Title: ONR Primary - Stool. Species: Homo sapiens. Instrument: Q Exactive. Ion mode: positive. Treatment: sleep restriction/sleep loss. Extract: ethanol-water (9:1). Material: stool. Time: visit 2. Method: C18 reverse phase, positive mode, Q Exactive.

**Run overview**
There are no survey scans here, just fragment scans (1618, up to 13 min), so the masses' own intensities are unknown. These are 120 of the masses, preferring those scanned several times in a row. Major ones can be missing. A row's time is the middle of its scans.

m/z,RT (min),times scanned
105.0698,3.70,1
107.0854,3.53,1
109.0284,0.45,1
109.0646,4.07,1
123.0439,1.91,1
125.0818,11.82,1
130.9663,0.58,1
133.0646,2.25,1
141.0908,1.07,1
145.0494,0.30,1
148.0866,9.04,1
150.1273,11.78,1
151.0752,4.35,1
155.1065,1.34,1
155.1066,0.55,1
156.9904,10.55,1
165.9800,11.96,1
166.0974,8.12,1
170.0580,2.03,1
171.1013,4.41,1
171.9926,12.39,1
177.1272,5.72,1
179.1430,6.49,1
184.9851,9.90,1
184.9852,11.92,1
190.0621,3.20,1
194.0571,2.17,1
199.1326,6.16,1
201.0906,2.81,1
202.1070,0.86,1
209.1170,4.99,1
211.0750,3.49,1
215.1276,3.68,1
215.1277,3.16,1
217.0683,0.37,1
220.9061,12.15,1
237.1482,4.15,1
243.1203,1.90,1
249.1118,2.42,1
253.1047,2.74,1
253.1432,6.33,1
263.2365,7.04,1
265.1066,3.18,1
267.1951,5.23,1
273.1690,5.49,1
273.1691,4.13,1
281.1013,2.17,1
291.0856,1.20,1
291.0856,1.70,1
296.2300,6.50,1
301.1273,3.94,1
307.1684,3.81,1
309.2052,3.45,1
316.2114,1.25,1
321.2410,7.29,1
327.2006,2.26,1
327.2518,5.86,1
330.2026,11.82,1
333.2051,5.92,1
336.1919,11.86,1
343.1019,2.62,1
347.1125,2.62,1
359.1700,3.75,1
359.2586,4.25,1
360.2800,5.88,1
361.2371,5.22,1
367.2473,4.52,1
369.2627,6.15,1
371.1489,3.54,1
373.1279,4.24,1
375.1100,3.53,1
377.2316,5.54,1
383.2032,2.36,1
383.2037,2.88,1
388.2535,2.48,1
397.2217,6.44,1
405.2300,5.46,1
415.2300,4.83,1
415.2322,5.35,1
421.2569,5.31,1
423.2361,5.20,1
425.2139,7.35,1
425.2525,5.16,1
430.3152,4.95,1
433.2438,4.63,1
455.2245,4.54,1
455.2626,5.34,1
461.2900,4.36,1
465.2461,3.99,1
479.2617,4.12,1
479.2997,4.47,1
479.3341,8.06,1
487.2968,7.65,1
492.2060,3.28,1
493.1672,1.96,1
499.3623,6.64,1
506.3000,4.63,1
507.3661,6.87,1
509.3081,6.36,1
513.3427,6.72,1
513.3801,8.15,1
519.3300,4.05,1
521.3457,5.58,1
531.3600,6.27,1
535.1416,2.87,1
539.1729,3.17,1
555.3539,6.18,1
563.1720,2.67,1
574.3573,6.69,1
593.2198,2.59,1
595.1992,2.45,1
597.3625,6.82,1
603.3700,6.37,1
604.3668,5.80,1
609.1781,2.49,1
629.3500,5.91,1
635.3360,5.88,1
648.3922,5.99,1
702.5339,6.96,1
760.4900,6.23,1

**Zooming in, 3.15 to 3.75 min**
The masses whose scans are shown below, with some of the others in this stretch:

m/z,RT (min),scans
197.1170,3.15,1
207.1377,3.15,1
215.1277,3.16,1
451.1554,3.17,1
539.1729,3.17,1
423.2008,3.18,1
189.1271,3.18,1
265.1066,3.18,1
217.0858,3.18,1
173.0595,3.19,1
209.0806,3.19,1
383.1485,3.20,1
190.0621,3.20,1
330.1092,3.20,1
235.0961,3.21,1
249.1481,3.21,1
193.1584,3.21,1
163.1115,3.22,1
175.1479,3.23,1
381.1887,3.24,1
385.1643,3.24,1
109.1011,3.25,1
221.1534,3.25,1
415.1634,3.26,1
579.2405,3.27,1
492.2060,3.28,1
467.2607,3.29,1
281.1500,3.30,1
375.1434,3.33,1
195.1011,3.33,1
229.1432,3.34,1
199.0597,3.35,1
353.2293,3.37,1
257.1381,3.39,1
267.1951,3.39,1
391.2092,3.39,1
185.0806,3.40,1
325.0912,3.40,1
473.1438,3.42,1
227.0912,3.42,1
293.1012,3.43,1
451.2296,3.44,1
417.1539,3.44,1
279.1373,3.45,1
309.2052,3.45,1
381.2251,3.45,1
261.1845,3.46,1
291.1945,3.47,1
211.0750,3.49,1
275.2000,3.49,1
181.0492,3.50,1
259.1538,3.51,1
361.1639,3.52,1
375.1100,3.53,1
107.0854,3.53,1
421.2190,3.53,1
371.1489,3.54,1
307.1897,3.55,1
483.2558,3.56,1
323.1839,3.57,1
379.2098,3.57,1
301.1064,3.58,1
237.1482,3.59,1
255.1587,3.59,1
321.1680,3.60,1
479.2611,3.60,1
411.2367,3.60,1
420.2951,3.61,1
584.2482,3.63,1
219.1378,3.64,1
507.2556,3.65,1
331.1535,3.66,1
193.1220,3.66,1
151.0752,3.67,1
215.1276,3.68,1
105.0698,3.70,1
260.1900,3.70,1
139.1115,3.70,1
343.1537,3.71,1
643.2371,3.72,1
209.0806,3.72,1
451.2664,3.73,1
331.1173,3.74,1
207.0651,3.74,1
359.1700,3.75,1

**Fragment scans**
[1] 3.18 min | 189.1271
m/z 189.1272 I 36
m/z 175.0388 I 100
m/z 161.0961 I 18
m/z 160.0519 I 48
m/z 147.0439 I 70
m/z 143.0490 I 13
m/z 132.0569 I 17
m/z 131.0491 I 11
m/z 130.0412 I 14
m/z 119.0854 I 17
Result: Composition C13H17O+; not identified further. Much of the strong signal is not assigned to this ion.

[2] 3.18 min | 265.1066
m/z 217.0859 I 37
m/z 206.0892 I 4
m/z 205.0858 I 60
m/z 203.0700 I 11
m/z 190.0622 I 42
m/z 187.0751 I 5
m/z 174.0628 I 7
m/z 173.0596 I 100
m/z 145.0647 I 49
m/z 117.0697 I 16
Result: Composition C14H17O5+; not identified further. Estimated probability 1.00.
Fragment ions: m/z 117.0697 C9H9+; m/z 145.0647 C10H9O+; m/z 173.0596 C11H9O2+; m/z 187.0751 C12H11O2+; m/z 190.0622 C11H10O3+•; m/z 203.0700 C12H11O3+; m/z 205.0858 C12H13O3+; m/z 217.0859 C13H13O3+

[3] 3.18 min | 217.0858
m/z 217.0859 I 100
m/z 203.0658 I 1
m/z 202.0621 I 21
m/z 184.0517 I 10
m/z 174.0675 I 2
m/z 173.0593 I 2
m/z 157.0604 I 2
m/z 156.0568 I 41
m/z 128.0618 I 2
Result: Composition C13H13O3+; not identified further. Estimated probability 1.00.
Fragment ions: m/z 156.0568 C11H8O+•; m/z 173.0593 C11H9O2+; m/z 184.0517 C12H8O2+•; m/z 202.0621 C12H10O3+•; m/z 217.0859 precursor

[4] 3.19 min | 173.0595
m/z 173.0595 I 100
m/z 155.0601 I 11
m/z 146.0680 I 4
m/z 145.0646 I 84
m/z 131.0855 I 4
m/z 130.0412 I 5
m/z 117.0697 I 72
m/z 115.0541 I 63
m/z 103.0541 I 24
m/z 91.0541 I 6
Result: Composition C11H9O2+; not identified further. Estimated probability 1.00.
Fragment ions: m/z 91.0541 C7H7+; m/z 103.0541 C8H7+; m/z 115.0541 C9H7+; m/z 117.0697 C9H9+; m/z 145.0646 C10H9O+; m/z 173.0595 precursor

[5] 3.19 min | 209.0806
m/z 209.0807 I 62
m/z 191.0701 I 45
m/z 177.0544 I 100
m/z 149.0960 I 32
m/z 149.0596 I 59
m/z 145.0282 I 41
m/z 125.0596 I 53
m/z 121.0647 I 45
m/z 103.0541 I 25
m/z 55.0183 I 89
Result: Composition C11H13O4+; not identified further. Estimated probability 1.00.
Fragment ions: m/z 55.0183 C3H3O+; m/z 103.0541 C8H7+; m/z 121.0647 C8H9O+; m/z 125.0596 C7H9O2+; m/z 145.0282 C9H5O2+; m/z 149.0596 C9H9O2+; m/z 177.0544 C10H9O3+; m/z 191.0701 C11H11O3+; m/z 209.0807 precursor

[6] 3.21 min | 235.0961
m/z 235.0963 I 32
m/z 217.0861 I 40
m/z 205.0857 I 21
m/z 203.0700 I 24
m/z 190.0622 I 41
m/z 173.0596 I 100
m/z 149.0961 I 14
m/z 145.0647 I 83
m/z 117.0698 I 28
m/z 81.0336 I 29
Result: Composition C13H15O4+; not identified further. Estimated probability 1.00.
Fragment ions: m/z 81.0336 C5H5O+; m/z 117.0698 C9H9+; m/z 145.0647 C10H9O+; m/z 149.0961 C10H13O+; m/z 173.0596 C11H9O2+; m/z 190.0622 C11H10O3+•; m/z 203.0700 C12H11O3+; m/z 205.0857 C12H13O3+; m/z 217.0861 C13H13O3+; m/z 235.0963 precursor

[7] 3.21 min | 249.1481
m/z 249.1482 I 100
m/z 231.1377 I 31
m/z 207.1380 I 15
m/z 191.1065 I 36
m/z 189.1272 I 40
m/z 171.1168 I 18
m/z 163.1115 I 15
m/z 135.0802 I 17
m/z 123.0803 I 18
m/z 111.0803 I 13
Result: Composition C15H21O3+; not identified further. Estimated probability 1.00.
Fragment ions: m/z 111.0803 C7H11O+; m/z 163.1115 C11H15O+; m/z 171.1168 C13H15+; m/z 189.1272 C13H17O+; m/z 191.1065 C12H15O2+; m/z 207.1380 C13H19O2+; m/z 231.1377 C15H19O2+; m/z 249.1482 precursor

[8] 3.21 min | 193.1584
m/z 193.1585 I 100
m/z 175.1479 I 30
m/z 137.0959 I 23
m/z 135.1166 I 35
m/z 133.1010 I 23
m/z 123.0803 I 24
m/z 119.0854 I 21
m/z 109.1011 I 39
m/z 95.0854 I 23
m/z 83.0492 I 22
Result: Composition C13H21O+; not identified further. Estimated probability 1.00.
Fragment ions: m/z 83.0492 C5H7O+; m/z 95.0854 C7H11+; m/z 109.1011 C8H13+; m/z 119.0854 C9H11+; m/z 135.1166 C10H15+; m/z 137.0959 C9H13O+; m/z 175.1479 C13H19+; m/z 193.1585 precursor

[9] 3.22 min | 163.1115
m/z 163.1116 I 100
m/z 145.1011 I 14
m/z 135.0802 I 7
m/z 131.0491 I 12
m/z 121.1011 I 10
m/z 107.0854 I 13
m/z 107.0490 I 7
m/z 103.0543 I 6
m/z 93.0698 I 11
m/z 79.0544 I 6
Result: Composition C11H15O+; not identified further. Estimated probability 1.00.
Fragment ions: m/z 79.0544 C6H7+; m/z 93.0698 C7H9+; m/z 103.0543 C8H7+; m/z 107.0490 C7H7O+; m/z 107.0854 C8H11+; m/z 145.1011 C11H13+; m/z 163.1116 precursor

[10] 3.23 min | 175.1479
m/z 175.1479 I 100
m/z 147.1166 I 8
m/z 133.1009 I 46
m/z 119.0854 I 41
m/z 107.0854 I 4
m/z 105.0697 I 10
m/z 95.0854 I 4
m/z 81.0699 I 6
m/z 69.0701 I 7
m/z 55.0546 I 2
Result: Composition C13H19+; not identified further. Estimated probability 1.00.
Fragment ions: m/z 55.0546 C4H7+; m/z 69.0701 C5H9+; m/z 81.0699 C6H9+; m/z 95.0854 C7H11+; m/z 105.0697 C8H9+; m/z 107.0854 C8H11+; m/z 119.0854 C9H11+; m/z 147.1166 C11H15+; m/z 175.1479 precursor

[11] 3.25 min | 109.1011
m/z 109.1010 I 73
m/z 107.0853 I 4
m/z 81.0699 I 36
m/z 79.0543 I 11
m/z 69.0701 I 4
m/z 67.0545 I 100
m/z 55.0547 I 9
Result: Composition C8H13+; not identified further. Estimated probability 1.00.
Fragment ions: m/z 55.0547 C4H7+; m/z 67.0545 C5H7+; m/z 69.0701 C5H9+; m/z 79.0543 C6H7+; m/z 81.0699 C6H9+; m/z 109.1010 precursor

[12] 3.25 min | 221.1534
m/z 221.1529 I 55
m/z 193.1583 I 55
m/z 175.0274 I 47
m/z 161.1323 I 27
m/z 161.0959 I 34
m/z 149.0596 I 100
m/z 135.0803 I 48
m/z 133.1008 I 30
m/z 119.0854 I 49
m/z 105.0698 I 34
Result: Likely formula C14H20O2 ([M+H]+, ion C14H21O2+). Estimated probability 0.84.
Fragment ions: m/z 105.0698 C8H9+; m/z 119.0854 C9H11+; m/z 149.0596 C9H9O2+; m/z 161.0959 C11H13O+; m/z 161.1323 C12H17+; m/z 193.1583 C13H21O+; m/z 221.1529 precursor

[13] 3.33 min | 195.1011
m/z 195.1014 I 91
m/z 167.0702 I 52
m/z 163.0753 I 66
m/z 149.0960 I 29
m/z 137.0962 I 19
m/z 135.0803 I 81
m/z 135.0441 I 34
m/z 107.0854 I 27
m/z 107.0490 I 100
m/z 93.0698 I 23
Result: Composition C11H15O3+; not identified further. Estimated probability 1.00.
Fragment ions: m/z 93.0698 C7H9+; m/z 107.0490 C7H7O+; m/z 107.0854 C8H11+; m/z 135.0441 C8H7O2+; m/z 137.0962 C9H13O+; m/z 149.0960 C10H13O+; m/z 163.0753 C10H11O2+; m/z 167.0702 C9H11O3+; m/z 195.1014 precursor

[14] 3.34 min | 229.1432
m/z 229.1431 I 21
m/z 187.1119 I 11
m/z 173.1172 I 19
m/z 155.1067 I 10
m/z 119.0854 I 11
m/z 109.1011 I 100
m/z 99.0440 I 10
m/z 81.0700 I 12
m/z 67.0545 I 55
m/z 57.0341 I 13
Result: Likely formula C12H20O4 ([M+H]+, ion C12H21O4+). Estimated probability 0.92.
Fragment ions: m/z 57.0341 C3H5O+; m/z 67.0545 C5H7+; m/z 81.0700 C6H9+; m/z 99.0440 C5H7O2+; m/z 109.1011 C8H13+; m/z 119.0854 C9H11+; m/z 155.1067 C9H15O2+; m/z 173.1172 C9H17O3+; m/z 229.1431 precursor

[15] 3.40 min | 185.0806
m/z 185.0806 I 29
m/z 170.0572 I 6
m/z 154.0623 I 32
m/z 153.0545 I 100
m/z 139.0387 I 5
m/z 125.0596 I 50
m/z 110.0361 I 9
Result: Neutral formula C9H12O4 ([M+H]+); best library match 3,4,5-Trimethoxyphenol, SMILES O(C)c1cc(O)cc(OC)c1OC. A positional isomer or stereoisomer could give the same spectrum.
Fragment ions: m/z 125.0596 C7H9O2+; m/z 139.0387 C7H7O3+; m/z 153.0545 C8H9O3+; m/z 154.0623 C8H10O3+•; m/z 185.0806 precursor

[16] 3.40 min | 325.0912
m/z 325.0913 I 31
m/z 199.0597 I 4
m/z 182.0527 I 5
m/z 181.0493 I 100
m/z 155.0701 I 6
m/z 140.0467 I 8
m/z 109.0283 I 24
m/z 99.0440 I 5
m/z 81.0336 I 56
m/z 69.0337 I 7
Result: Composition C15H17O8+; not identified further. Estimated probability 0.98.
Possible structures for C15H20O10 [M+H-2H2O]+ (probability): COc1cc(C(=O)OCC2OC(O)C(O)C(O)C2O)cc(OC)c1O (0.28); other (0.72)
Fragment ions: m/z 69.0337 C4H5O+; m/z 81.0336 C5H5O+; m/z 99.0440 C5H7O2+; m/z 109.0283 C6H5O2+; m/z 155.0701 C8H11O3+; m/z 181.0493 C9H9O4+; m/z 325.0913 precursor

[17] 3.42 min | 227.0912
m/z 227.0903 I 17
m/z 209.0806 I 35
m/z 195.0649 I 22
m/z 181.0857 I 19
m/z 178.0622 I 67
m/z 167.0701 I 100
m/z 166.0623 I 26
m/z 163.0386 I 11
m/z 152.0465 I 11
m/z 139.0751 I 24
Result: Likely formula C11H14O5 ([M+H]+, ion C11H15O5+). Estimated probability 0.83.
Fragment ions: m/z 139.0751 C8H11O2+; m/z 152.0465 C8H8O3+•; m/z 163.0386 C9H7O3+; m/z 166.0623 C9H10O3+•; m/z 167.0701 C9H11O3+; m/z 178.0622 C10H10O3+•; m/z 181.0857 C10H13O3+; m/z 195.0649 C10H11O4+; m/z 209.0806 C11H13O4+; m/z 227.0903 precursor

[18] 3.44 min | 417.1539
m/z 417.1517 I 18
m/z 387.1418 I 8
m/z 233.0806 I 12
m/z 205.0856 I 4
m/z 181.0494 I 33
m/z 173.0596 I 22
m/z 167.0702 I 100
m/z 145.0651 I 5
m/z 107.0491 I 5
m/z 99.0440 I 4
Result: Composition C22H25O8+; not identified further. Estimated probability 0.99.
Possible structures for C22H26O9 [M+H-H2O]+ (probability): Ciwujiatone, COc1cc(C(=O)C2COC(c3cc(OC)c(O)c(OC)c3)C2CO)cc(OC)c1O (0.17); other (0.83)
Fragment ions: m/z 99.0440 C5H7O2+; m/z 107.0491 C7H7O+; m/z 145.0651 C10H9O+; m/z 167.0702 C9H11O3+; m/z 173.0596 C11H9O2+; m/z 181.0494 C9H9O4+; m/z 205.0856 C12H13O3+; m/z 233.0806 C13H13O4+; m/z 417.1517 precursor

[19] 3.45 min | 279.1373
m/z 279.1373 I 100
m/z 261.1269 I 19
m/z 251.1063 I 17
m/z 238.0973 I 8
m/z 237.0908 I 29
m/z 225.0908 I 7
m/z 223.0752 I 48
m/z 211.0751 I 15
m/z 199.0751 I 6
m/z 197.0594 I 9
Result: Composition C19H19O2+; not identified further. Estimated probability 1.00.
Fragment ions: m/z 197.0594 C13H9O2+; m/z 199.0751 C13H11O2+; m/z 211.0751 C14H11O2+; m/z 223.0752 C15H11O2+; m/z 225.0908 C15H13O2+; m/z 237.0908 C16H13O2+; m/z 251.1063 C17H15O2+; m/z 261.1269 C19H17O+; m/z 279.1373 precursor

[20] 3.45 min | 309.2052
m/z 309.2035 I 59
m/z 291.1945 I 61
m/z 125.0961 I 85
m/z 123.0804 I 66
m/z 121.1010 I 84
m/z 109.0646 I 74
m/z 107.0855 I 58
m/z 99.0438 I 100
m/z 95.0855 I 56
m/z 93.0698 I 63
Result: Composition C18H29O4+; not identified further. Estimated probability 0.99.
Fragment ions: m/z 93.0698 C7H9+; m/z 95.0855 C7H11+; m/z 99.0438 C5H7O2+; m/z 107.0855 C8H11+; m/z 109.0646 C7H9O+; m/z 291.1945 C18H27O3+; m/z 309.2035 precursor

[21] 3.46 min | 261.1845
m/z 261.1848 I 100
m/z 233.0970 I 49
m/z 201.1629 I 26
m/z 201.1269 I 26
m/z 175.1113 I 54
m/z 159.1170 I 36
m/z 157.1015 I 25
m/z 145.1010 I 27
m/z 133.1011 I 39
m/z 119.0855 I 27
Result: Composition C17H25O2+; not identified further. Estimated probability 0.99.
Fragment ions: m/z 119.0855 C9H11+; m/z 145.1010 C11H13+; m/z 157.1015 C12H13+; m/z 159.1170 C12H15+; m/z 175.1113 C12H15O+; m/z 201.1269 C14H17O+; m/z 201.1629 C15H21+; m/z 261.1848 precursor

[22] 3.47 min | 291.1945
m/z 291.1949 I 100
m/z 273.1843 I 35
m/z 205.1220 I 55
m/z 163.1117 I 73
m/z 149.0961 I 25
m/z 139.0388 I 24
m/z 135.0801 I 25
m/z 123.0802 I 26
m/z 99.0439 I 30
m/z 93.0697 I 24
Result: Composition C18H27O3+; not identified further. Estimated probability 1.00.
Fragment ions: m/z 93.0697 C7H9+; m/z 99.0439 C5H7O2+; m/z 139.0388 C7H7O3+; m/z 149.0961 C10H13O+; m/z 163.1117 C11H15O+; m/z 205.1220 C13H17O2+; m/z 273.1843 C18H25O2+; m/z 291.1949 precursor

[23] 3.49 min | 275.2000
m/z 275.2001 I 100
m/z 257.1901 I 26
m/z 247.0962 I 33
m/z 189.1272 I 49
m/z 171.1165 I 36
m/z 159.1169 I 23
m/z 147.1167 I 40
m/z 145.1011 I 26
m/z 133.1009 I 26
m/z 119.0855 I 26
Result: Composition C18H27O2+; not identified further. Estimated probability 1.00.
Fragment ions: m/z 119.0855 C9H11+; m/z 145.1011 C11H13+; m/z 147.1167 C11H15+; m/z 159.1169 C12H15+; m/z 171.1165 C13H15+; m/z 189.1272 C13H17O+; m/z 257.1901 C18H25O+; m/z 275.2001 precursor

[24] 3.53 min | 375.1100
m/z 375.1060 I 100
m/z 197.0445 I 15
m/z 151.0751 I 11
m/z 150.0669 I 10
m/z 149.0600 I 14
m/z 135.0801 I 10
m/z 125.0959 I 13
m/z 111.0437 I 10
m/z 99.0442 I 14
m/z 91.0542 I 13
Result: Formula candidates: C16H23O8S+ 0.87. If right, neutral C16H22O8S, [M+H]+. Assuming C16H23O8S+: assigned product ions: 197.0445 C9H9O5+, 151.0751 C9H11O2+, 149.0600 C9H9O2+, 111.0437 C6H7O2+, 99.0442 C5H7O2+, 91.0542 C7H7+. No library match.

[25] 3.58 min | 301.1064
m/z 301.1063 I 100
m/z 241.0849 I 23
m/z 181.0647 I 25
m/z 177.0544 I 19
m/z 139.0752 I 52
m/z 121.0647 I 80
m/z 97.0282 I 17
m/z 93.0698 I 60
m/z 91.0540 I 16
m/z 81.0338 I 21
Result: Composition C17H17O5+; not identified further. Estimated probability 1.00.
Fragment ions: m/z 81.0338 C5H5O+; m/z 91.0540 C7H7+; m/z 93.0698 C7H9+; m/z 97.0282 C5H5O2+; m/z 121.0647 C8H9O+; m/z 139.0752 C8H11O2+; m/z 177.0544 C10H9O3+; m/z 181.0647 C13H9O+; m/z 241.0849 C15H13O3+; m/z 301.1063 precursor

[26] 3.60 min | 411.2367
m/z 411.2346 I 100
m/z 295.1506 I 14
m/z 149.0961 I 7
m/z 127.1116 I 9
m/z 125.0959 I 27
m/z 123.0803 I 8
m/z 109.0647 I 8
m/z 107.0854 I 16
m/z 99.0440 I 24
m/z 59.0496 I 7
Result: Formula candidates: C22H35O7+ 0.66. Assuming C22H35O7+: fragments: 149.0961 C10H13O+, 127.1116 C8H15O+, 109.0647 C7H9O+, 107.0854 C8H11+, 99.0440 C5H7O2+, 59.0496 C3H7O+. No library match. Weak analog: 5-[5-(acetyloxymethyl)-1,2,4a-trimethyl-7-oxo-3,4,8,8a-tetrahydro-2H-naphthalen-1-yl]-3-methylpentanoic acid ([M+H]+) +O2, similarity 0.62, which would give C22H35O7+.

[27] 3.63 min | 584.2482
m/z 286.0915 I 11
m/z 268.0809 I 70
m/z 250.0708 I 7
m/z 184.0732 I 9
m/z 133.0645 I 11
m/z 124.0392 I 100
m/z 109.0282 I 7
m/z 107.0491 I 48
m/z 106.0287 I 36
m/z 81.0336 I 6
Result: Composition C31H38NO10+; not identified further. Estimated probability 0.98.
Fragment ions: m/z 81.0336 C5H5O+; m/z 106.0287 C6H4NO+; m/z 107.0491 C7H7O+; m/z 109.0282 C6H5O2+; m/z 124.0392 C6H6NO2+; m/z 133.0645 C9H9O+; m/z 250.0708 C12H12NO5+; m/z 268.0809 C12H14NO6+; m/z 286.0915 C12H16NO7+

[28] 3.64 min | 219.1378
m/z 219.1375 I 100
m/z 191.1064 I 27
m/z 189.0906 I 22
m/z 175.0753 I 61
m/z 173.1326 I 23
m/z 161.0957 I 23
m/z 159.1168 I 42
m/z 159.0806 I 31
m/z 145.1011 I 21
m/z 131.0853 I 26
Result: Composition C14H19O2+; not identified further. Estimated probability 1.00.
Fragment ions: m/z 131.0853 C10H11+; m/z 145.1011 C11H13+; m/z 159.0806 C11H11O+; m/z 159.1168 C12H15+; m/z 161.0957 C11H13O+; m/z 173.1326 C13H17+; m/z 175.0753 C11H11O2+; m/z 189.0906 C12H13O2+; m/z 191.1064 C12H15O2+; m/z 219.1375 precursor

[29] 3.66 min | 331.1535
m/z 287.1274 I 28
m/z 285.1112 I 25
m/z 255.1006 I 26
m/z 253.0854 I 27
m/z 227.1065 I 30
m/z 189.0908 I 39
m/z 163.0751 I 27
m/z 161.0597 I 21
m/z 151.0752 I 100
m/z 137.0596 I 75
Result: Composition C19H23O5+; not identified further. Estimated probability 1.00.
Fragment ions: m/z 137.0596 C8H9O2+; m/z 151.0752 C9H11O2+; m/z 161.0597 C10H9O2+; m/z 163.0751 C10H11O2+; m/z 189.0908 C12H13O2+; m/z 227.1065 C15H15O2+; m/z 253.0854 C16H13O3+; m/z 255.1006 C16H15O3+; m/z 285.1112 C17H17O4+; m/z 287.1274 C17H19O4+

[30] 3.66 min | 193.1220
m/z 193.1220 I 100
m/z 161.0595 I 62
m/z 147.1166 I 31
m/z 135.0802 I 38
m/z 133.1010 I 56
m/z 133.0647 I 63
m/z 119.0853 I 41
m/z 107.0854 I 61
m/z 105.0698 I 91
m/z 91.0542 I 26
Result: Composition C12H17O2+; not identified further. Estimated probability 1.00.
Fragment ions: m/z 91.0542 C7H7+; m/z 105.0698 C8H9+; m/z 107.0854 C8H11+; m/z 119.0853 C9H11+; m/z 133.0647 C9H9O+; m/z 147.1166 C11H15+; m/z 193.1220 precursor

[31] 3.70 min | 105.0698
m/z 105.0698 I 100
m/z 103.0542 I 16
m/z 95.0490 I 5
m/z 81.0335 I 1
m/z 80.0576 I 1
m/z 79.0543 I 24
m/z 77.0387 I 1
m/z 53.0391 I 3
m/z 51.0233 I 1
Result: Composition C8H9+; not identified further. Estimated probability 1.00.
Fragment ions: m/z 53.0391 C4H5+; m/z 79.0543 C6H7+; m/z 105.0698 precursor

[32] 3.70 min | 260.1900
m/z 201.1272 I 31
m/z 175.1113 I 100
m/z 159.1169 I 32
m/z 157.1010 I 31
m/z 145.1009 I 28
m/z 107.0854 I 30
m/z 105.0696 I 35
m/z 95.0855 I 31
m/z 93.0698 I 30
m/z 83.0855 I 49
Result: Small ions: 95.0855 C7H11+, 83.0855 C6H11+. No confident formula. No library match.

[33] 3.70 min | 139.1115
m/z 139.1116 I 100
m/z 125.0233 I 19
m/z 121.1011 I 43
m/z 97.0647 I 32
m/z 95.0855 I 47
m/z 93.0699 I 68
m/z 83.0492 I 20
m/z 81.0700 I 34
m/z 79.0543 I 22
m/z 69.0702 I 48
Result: Composition C9H15O+; not identified further. Estimated probability 1.00.
Fragment ions: m/z 69.0702 C5H9+; m/z 79.0543 C6H7+; m/z 81.0700 C6H9+; m/z 83.0492 C5H7O+; m/z 93.0699 C7H9+; m/z 95.0855 C7H11+; m/z 97.0647 C6H9O+; m/z 139.1116 precursor

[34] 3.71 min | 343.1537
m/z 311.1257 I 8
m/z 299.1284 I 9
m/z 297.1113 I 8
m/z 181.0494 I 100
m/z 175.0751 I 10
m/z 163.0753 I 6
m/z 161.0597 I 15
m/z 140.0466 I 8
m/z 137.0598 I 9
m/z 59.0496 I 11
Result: Composition C20H23O5+; not identified further. Estimated probability 0.99.
Fragment ions: m/z 59.0496 C3H7O+; m/z 137.0598 C8H9O2+; m/z 161.0597 C10H9O2+; m/z 163.0753 C10H11O2+; m/z 175.0751 C11H11O2+; m/z 181.0494 C9H9O4+; m/z 297.1113 C18H17O4+; m/z 299.1284 C18H19O4+

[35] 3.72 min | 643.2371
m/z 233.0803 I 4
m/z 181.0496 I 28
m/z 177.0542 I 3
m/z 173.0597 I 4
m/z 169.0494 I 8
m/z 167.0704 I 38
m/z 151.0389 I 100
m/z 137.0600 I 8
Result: Composition C33H39O13+; not identified further. Estimated probability 0.97.
Fragment ions: m/z 137.0600 C8H9O2+; m/z 151.0389 C8H7O3+; m/z 167.0704 C9H11O3+; m/z 169.0494 C8H9O4+; m/z 181.0496 C9H9O4+

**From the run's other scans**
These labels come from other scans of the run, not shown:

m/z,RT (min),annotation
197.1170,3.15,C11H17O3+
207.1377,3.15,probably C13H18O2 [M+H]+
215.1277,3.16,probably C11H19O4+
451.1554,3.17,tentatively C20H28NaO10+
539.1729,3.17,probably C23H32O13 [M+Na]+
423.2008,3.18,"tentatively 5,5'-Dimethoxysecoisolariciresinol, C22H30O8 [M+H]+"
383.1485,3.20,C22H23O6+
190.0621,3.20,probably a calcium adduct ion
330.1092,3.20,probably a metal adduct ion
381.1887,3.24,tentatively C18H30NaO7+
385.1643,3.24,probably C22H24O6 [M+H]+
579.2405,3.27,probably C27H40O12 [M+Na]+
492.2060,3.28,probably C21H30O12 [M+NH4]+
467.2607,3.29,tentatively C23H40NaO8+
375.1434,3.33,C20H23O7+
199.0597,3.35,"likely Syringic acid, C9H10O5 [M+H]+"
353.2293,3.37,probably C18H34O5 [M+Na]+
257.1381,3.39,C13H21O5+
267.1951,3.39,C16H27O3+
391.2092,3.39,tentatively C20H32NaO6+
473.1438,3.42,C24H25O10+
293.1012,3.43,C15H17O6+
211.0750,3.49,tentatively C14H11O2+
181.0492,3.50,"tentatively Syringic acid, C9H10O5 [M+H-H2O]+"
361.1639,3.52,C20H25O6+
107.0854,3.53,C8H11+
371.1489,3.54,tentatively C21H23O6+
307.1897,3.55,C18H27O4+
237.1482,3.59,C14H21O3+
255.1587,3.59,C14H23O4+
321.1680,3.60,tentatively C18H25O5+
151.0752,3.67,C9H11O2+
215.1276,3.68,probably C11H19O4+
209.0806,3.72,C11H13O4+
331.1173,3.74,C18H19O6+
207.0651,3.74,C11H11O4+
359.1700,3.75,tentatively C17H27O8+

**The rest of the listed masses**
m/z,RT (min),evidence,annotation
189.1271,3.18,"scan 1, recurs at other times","probably C13H17O+ (the spectrum may be mixed) (perhaps background, or a peak's tail)"
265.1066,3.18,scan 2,C14H17O5+
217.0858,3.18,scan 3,C13H13O3+
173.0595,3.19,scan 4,C11H9O2+
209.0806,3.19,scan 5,C11H13O4+
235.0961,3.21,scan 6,C13H15O4+
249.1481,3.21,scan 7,C15H21O3+
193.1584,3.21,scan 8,C13H21O+
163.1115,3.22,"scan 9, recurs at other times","C11H15O+ (perhaps background, or a peak's tail)"
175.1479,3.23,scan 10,C13H19+
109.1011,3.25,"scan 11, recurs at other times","C8H13+ (perhaps background, or a peak's tail)"
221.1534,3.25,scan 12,probably C14H20O2 [M+H]+
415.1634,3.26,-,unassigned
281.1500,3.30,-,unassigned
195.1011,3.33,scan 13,C11H15O3+
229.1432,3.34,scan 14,probably C12H20O4 [M+H]+
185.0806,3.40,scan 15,"putatively 3,4,5-Trimethoxyphenol, C9H12O4 [M+H]+"
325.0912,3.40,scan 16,C15H17O8+
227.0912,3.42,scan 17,probably C11H14O5 [M+H]+
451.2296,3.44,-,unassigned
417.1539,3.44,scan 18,C22H25O8+
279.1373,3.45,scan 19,C19H19O2+
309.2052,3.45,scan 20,C18H29O4+
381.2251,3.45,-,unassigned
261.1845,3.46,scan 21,C17H25O2+
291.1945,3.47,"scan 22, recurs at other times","C18H27O3+ (perhaps background, or a peak's tail)"
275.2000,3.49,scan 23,C18H27O2+
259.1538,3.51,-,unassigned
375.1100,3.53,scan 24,unassigned
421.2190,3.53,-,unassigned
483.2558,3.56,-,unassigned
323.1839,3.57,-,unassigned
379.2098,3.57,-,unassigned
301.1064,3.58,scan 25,C17H17O5+
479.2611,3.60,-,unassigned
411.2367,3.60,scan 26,unassigned
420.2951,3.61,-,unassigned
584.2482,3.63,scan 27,C31H38NO10+
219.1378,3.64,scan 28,C14H19O2+
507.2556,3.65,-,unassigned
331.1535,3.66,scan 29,C19H23O5+
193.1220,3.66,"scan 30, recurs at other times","C12H17O2+ (perhaps background, or a peak's tail)"
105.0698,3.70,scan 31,C8H9+
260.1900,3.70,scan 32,unassigned
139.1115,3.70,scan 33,C9H15O+
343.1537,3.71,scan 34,C20H23O5+
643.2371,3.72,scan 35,C33H39O13+
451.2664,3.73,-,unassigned